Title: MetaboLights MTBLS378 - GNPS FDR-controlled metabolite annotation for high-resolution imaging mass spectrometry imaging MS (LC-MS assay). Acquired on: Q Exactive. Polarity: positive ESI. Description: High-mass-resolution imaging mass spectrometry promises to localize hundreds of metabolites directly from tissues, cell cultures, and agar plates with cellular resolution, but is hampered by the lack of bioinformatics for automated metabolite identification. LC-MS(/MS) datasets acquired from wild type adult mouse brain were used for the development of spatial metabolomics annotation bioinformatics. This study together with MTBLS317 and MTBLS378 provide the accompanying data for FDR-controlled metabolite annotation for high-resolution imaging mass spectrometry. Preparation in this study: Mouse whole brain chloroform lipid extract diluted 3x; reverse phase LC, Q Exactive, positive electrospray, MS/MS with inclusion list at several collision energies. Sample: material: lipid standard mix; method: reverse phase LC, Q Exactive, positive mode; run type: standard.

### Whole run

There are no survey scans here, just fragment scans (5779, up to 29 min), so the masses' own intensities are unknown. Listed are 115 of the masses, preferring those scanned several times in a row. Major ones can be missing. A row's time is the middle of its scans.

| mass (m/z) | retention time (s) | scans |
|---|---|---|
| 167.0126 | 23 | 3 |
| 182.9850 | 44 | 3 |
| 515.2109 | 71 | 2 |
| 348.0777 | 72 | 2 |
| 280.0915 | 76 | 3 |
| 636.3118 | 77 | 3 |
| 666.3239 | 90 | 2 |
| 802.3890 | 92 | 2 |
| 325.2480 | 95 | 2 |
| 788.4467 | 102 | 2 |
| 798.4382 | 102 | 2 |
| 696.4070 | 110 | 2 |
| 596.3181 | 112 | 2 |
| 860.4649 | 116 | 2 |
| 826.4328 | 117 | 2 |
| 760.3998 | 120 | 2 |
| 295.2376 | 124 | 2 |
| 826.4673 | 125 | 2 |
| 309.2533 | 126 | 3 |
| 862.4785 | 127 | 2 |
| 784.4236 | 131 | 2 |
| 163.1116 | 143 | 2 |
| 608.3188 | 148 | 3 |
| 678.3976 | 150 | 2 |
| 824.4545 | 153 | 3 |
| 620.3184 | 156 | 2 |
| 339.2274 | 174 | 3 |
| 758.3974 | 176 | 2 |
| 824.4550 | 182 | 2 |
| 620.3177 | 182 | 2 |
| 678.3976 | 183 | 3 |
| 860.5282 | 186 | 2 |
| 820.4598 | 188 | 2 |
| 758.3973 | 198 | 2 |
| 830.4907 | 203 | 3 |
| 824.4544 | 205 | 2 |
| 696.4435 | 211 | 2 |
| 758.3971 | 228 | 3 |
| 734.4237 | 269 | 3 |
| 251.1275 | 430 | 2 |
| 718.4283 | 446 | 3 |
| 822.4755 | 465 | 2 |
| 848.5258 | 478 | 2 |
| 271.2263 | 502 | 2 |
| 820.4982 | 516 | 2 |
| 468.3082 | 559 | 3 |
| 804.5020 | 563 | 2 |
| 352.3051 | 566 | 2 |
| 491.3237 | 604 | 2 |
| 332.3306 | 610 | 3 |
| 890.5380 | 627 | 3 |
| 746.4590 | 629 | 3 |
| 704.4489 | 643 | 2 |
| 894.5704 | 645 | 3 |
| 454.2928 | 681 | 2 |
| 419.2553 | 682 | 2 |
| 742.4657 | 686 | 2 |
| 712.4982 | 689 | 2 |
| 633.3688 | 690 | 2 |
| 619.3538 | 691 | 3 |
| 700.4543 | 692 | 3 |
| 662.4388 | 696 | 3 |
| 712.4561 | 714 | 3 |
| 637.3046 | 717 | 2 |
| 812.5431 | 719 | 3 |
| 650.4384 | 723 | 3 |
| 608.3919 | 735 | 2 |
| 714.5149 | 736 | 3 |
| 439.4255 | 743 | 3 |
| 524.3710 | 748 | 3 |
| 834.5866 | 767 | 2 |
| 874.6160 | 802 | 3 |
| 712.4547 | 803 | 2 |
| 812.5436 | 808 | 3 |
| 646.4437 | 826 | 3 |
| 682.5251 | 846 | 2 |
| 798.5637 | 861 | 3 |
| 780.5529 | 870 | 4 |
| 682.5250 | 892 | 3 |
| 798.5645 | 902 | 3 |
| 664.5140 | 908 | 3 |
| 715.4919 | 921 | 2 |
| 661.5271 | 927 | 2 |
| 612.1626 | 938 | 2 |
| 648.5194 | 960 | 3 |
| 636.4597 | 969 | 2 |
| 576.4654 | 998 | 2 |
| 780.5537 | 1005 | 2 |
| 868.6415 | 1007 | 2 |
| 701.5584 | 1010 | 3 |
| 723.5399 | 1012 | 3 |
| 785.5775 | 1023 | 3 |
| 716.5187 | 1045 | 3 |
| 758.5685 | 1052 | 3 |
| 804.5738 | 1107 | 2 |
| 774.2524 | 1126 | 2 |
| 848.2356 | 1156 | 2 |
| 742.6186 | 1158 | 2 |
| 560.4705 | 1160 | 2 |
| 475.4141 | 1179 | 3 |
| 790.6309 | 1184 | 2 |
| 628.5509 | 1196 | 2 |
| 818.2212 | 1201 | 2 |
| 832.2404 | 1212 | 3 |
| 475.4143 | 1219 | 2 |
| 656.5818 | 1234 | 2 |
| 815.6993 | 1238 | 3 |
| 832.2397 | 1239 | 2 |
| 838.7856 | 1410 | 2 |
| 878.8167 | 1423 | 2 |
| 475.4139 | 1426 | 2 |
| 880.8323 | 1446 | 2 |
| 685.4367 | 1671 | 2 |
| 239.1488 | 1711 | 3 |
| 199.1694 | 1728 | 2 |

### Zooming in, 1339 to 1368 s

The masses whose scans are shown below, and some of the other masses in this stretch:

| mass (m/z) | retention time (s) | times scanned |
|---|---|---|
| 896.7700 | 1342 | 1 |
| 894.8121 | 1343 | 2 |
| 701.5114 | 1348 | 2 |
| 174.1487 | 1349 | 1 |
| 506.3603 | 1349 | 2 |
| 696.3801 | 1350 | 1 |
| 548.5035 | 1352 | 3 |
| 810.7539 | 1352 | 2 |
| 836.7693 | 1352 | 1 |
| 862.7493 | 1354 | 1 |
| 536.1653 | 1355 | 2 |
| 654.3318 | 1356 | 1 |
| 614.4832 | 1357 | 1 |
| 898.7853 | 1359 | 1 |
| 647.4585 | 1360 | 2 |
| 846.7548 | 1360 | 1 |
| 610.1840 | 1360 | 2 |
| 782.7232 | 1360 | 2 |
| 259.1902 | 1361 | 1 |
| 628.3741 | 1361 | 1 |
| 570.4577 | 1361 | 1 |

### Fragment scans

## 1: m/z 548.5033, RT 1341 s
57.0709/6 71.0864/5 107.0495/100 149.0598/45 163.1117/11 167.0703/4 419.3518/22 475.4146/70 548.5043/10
[M+NH4]+ of C35H62O3; probably Irganox 1076, CCCCCCCCCCCCCCCCCCOC(=O)CCc1cc(C(C)(C)C)c(O)c(C(C)(C)C)c1 or a near isomer. Confidence 0.75.
Peaks: 57.0709 = C4H9+; 71.0864 = C5H11+; 107.0495 = C7H7O+; 149.0598 = C9H9O2+; 163.1117 = C11H15O+; 167.0703 = C9H11O3+; 475.4146 = C31H55O3+; 548.5043 = precursor

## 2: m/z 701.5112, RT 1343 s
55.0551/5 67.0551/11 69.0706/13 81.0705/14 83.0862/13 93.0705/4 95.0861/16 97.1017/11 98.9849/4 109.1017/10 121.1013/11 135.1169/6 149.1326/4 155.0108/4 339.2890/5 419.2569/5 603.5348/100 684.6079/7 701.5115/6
C39H74O8P+; most likely C39H73O8P as [M+H]+. No structure assigned. Confidence 1.00.
Peaks: 55.0551 = C4H7+; 67.0551 = C5H7+; 69.0706 = C5H9+; 81.0705 = C6H9+; 83.0862 = C6H11+; 93.0705 = C7H9+; 95.0861 = C7H11+; 97.1017 = C7H13+; 98.9849 = H4O4P+; 109.1017 = C8H13+; 121.1013 = C9H13+; 135.1169 = C10H15+; 149.1326 = C11H17+; 155.0108 = C3H8O5P+; 419.2569 = C21H40O6P+; 603.5348 = C39H71O4+; 701.5115 = precursor

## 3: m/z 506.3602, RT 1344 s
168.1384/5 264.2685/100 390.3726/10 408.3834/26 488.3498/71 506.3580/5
Ion formula C26H53NO6P+; adduct and structure open.

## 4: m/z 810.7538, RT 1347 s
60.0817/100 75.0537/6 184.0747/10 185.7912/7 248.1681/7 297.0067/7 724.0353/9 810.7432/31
Ion formula probably C50H100NO6+. Confidence 0.84.
Peaks: 60.0817 = C3H10N+

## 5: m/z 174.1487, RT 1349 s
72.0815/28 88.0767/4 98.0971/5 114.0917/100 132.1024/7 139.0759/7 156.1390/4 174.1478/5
C9H20NO2+; most likely C9H19NO2 as [M+H]+. No structure assigned. Confidence 0.97.
Ranked candidates for C9H19NO2 [M+H]+: CC(=O)CC(C)NC(C)(C)CO (in silico): 0.14; none of these: 0.86
Peaks: 72.0815 = C4H10N+; 88.0767 = C4H10NO+; 98.0971 = C6H12N+; 114.0917 = C6H12NO+; 132.1024 = C6H14NO2+; 156.1390 = C9H18NO+; 174.1478 = precursor

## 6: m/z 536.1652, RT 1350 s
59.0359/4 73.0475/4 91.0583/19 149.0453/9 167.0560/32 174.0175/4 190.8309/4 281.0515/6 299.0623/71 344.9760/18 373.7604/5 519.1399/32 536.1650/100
Likely siloxane background ion. Confidence 0.95.

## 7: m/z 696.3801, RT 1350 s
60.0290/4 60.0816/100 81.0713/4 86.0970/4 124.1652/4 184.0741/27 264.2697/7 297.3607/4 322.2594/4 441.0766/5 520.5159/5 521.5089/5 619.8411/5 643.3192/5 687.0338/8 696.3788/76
Fragments with one fitting formula: 60.0816 C3H10N+. Ranked ion formulas (unconfirmed): C32H58NO15+, score 0.32.

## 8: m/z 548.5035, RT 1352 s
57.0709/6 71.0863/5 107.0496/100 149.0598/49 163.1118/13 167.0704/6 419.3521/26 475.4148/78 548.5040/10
[M+NH4]+ of C35H62O3; probably Irganox 1076, CCCCCCCCCCCCCCCCCCOC(=O)CCc1cc(C(C)(C)C)c(O)c(C(C)(C)C)c1 or a near isomer. Confidence 0.75.
Peaks: 57.0709 = C4H9+; 71.0863 = C5H11+; 107.0496 = C7H7O+; 149.0598 = C9H9O2+; 163.1118 = C11H15O+; 167.0704 = C9H11O3+; 419.3521 = C27H47O3+; 475.4148 = C31H55O3+; 548.5040 = precursor

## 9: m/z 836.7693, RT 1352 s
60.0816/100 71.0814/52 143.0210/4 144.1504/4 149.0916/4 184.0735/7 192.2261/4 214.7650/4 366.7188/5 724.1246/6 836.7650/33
Ion formula probably C52H102NO6+. Confidence 0.80.
Peaks: 60.0816 = C3H10N+; 836.7650 = precursor

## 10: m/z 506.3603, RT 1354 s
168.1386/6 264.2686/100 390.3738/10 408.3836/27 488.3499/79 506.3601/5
Probably CerP 26:1;O2, C26H52NO6P, as [M+H]+.

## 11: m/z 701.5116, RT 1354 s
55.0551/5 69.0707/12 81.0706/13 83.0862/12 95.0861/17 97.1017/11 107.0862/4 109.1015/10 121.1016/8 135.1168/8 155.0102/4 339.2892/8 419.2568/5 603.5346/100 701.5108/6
Ion formula C39H74O8P+; adduct and structure open.

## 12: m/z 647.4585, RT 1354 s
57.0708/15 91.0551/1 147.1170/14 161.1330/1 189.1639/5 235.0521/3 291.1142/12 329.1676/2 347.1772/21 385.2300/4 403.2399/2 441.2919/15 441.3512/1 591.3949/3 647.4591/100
Tentatively Irgafos 168, CC(C)(C)c1ccc(OP(Oc2ccc(C(C)(C)C)cc2C(C)(C)C)Oc2ccc(C(C)(C)C)cc2C(C)(C)C)c(C(C)(C)C)c1 or a related isomer (C42H63O3P, [M+H]+). Confidence 0.61.
Ranked candidates for C42H63O3P [M+H]+: Irgafos 168, CC(C)(C)c1ccc(OP(Oc2ccc(C(C)(C)C)cc2C(C)(C)C)Oc2ccc(C(C)(C)C)cc2C(C)(C)C)c(C(C)(C)C)c1: 0.50; tris(3,5-ditert-butylphenyl) phosphite, CC(C)(C)c1cc(OP(Oc2cc(C(C)(C)C)cc(C(C)(C)C)c2)Oc2cc(C(C)(C)C)cc(C(C)(C)C)c2)cc(C(C)(C)C)c1: 0.04; none of these: 0.46
Peaks: 57.0708 = C4H9+; 91.0551 = C7H7+; 147.1170 = C11H15+; 161.1330 = C12H17+; 189.1639 = C14H21+; 235.0521 = C12H12O3P+; 347.1772 = C20H28O3P+; 403.2399 = C24H36O3P+; 441.3512 = C26H50O3P+; 647.4591 = precursor

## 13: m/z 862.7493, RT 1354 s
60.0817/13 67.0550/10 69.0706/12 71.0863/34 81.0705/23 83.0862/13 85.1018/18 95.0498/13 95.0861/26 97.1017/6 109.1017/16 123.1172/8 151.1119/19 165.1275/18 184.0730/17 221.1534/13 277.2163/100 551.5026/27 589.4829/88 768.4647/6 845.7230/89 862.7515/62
Ion formula probably C53H100NO7+. Confidence 0.59.
Peaks: 67.0550 = C5H7+; 69.0706 = C5H9+; 71.0863 = C5H11+; 81.0705 = C6H9+; 83.0862 = C6H11+; 85.1018 = C6H13+; 95.0498 = C6H7O+; 95.0861 = C7H11+; 97.1017 = C7H13+; 109.1017 = C8H13+; 123.1172 = C9H15+; 151.1119 = C10H15O+; 165.1275 = C11H17O+; 277.2163 = C18H29O2+; 589.4829 = C37H65O5+; 845.7230 = C53H97O7+; 862.7515 = precursor

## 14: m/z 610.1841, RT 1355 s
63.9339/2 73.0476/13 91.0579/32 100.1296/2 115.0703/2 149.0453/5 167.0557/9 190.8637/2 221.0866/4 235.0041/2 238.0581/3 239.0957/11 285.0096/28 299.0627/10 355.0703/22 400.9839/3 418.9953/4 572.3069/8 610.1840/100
Likely siloxane background ion. Confidence 0.95.

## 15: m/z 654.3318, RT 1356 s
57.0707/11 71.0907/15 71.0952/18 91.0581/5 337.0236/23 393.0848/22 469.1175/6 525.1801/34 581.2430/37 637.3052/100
Ion formula probably C33H54NO8P2+.

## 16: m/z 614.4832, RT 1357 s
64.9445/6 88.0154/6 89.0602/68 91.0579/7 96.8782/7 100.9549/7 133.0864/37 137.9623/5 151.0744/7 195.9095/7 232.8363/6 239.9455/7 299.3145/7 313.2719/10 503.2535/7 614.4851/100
Tentatively CCCCCCCCCCCCCOCCOCCOCCOCCOCCOCCOCCOCCOCCO or a related isomer (C31H64O10, [M+NH4]+). Confidence 0.50.
Ranked candidates for C31H64O10 [M+NH4]+: CCCCCCCCCCCCCOCCOCCOCCOCCOCCOCCOCCOCCOCCO: 0.17; CCCCCCCOCCOCCOCCOCCOCCOCCOCCOCCOCCOCCCCCC: 0.03; none of these: 0.80
Peaks: 89.0602 = C4H9O2+; 133.0864 = C6H13O3+; 614.4851 = precursor

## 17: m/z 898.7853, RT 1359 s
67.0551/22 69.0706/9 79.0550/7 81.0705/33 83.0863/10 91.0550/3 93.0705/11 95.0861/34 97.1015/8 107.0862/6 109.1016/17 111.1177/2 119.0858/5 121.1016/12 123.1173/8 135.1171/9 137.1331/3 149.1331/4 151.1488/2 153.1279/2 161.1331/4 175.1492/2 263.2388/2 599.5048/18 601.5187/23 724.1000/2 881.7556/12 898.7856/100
Lipid: TG 54:5 (C57H100O6, [M+NH4]+). Sum composition; the individual chains are not resolved.
Peaks: 67.0551 = C5H7+; 69.0706 = C5H9+; 79.0550 = C6H7+; 81.0705 = C6H9+; 83.0863 = C6H11+; 91.0550 = C7H7+; 93.0705 = C7H9+; 95.0861 = C7H11+; 97.1015 = C7H13+; 107.0862 = C8H11+; 109.1016 = C8H13+; 111.1177 = C8H15+; 119.0858 = C9H11+; 121.1016 = C9H13+; 123.1173 = C9H15+; 135.1171 = C10H15+; 137.1331 = C10H17+; 149.1331 = C11H17+; 151.1488 = C11H19+; 153.1279 = C10H17O+; 161.1331 = C12H17+; 175.1492 = C13H19+; 263.2388 = C18H31O+; 599.5048 = C39H67O4+; 898.7856 = precursor

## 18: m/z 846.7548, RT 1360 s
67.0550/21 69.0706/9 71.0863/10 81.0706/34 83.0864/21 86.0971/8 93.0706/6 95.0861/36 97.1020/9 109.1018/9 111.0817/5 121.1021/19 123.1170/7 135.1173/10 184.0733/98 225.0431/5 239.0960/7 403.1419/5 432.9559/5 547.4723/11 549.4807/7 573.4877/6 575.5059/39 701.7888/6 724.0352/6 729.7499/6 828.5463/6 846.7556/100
Lipid: TG 50:3 (C53H96O6, [M+NH4]+). Only the total of carbons and double bonds is known.
Peaks: 67.0550 = C5H7+; 69.0706 = C5H9+; 71.0863 = C5H11+; 81.0706 = C6H9+; 83.0864 = C6H11+; 93.0706 = C7H9+; 95.0861 = C7H11+; 97.1020 = C7H13+; 109.1018 = C8H13+; 111.0817 = C7H11O+; 121.1021 = C9H13+; 123.1170 = C9H15+; 135.1173 = C10H15+; 547.4723 = C35H63O4+; 575.5059 = C37H67O4+; 729.7499 = C50H97O2+; 846.7556 = precursor

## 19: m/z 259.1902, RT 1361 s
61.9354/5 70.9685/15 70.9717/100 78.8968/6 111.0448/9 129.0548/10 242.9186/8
C14H27O4+; most likely C14H26O4 as [M+H]+. No structure assigned. Much of the strong signal is not assigned to this ion.

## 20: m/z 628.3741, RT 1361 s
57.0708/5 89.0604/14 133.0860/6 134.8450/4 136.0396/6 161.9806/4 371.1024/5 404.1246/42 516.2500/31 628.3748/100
C38H50N3O5+; most likely C38H49N3O5 as [M+H]+. No structure assigned. Confidence 0.83.
Ranked candidates for C38H49N3O5 [M+H]+: Bemotrizinol, CCCCC(CC)COc1ccc(-c2nc(-c3ccc(OC)cc3)nc(-c3ccc(OCC(CC)CCCC)cc3O)n2)c(O)c1: 0.19; none of these: 0.81
Peaks: 57.0708 = C4H9+; 136.0396 = C7H6NO2+; 404.1246 = C22H18N3O5+; 516.2500 = C30H34N3O5+; 628.3748 = precursor

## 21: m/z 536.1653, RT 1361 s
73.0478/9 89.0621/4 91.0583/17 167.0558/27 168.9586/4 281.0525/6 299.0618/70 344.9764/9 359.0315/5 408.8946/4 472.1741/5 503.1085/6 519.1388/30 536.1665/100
Likely siloxane background ion. Confidence 0.95.

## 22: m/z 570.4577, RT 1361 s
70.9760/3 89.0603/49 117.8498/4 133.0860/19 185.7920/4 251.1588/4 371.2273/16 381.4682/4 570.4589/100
C29H64NO9+; most likely C29H60O9 as [M+NH4]+. No structure assigned. Confidence 0.92.
Ranked candidates for C29H60O9 [M+NH4]+: CCCCCCCCCCCC(C)OCCOCCOCCOCCOCCOCCOCCOCCO: 0.26; CCCCCCCCCCCCCOCCOCCOCCOCCOCCOCCOCCOCCO: 0.14; CCCCCCCCCCC(CC)OCCOCCOCCOCCOCCOCCOCCOCCO (in silico): 0.04; CCCCCCC(CCCCCC)OCCOCCOCCOCCOCCOCCOCCOCCO (in silico): 0.03; none of these: 0.53
Peaks: 89.0603 = C4H9O2+; 133.0860 = C6H13O3+; 570.4589 = precursor

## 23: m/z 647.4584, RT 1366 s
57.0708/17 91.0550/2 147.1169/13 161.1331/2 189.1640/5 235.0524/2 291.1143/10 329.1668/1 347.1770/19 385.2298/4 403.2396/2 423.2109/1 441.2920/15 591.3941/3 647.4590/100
Ion formula C42H64O3P+; adduct and structure open. Confidence 0.96. Class: Benzene and substituted derivatives.
Peaks: 57.0708 = C4H9+; 91.0550 = C7H7+; 147.1169 = C11H15+; 161.1331 = C12H17+; 189.1640 = C14H21+; 235.0524 = C12H12O3P+; 423.2109 = C26H32O3P+; 647.4590 = precursor

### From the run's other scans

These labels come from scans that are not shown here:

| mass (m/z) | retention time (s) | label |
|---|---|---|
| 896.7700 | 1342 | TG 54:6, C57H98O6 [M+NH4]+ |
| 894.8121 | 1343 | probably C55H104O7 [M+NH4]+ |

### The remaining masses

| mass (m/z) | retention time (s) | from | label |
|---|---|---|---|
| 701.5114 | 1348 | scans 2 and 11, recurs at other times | probably C39H73O8P [M+H]+ (perhaps background, or a peak's tail) |
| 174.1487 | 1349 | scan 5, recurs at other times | probably C9H19NO2 [M+H]+ (perhaps background, or a peak's tail) |
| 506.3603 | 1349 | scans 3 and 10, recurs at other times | likely CerP 26:1;O2, C26H52NO6P [M+H]+, often an added standard (perhaps background, or a peak's tail) |
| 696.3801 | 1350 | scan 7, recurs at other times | no label (perhaps background, or a peak's tail) |
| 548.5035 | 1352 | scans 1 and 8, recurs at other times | likely Irganox 1076 or an isomer, C35H62O3 [M+NH4]+, usually a lab contaminant (perhaps background, or a peak's tail) |
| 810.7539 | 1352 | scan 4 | tentatively C50H100NO6+ |
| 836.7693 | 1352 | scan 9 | tentatively C52H102NO6+ |
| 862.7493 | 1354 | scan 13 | tentatively C53H100NO7+ |
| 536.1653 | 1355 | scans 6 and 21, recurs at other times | probably a siloxane background ion (perhaps background, or a peak's tail) |
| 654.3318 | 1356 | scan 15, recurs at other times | tentatively C33H54NO8P2+ (perhaps background, or a peak's tail) |
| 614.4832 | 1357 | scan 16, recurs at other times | tentatively CCCCCCCCCCCCCOCCOCCOCCOCCOCCOCCOCCOCCOCCO or an isomer, C31H64O10 [M+NH4]+, usually a lab contaminant (perhaps background, or a peak's tail) |
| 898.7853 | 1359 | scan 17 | TG 54:5, C57H100O6 [M+NH4]+ |
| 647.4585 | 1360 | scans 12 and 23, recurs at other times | tentatively Irgafos 168 or an isomer, C42H63O3P [M+H]+, usually a lab contaminant (perhaps background, or a peak's tail) |
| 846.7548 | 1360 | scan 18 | TG 50:3, C53H96O6 [M+NH4]+ |
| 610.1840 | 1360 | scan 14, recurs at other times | probably a siloxane background ion (perhaps background, or a peak's tail) |
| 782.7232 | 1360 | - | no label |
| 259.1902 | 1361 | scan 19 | probably C14H26O4 [M+H]+ (the spectrum may be mixed) |
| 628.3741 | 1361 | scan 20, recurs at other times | probably C38H49N3O5 [M+H]+ (perhaps background, or a peak's tail) |
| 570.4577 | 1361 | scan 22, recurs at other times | probably C29H60O9 [M+NH4]+ (perhaps background, or a peak's tail) |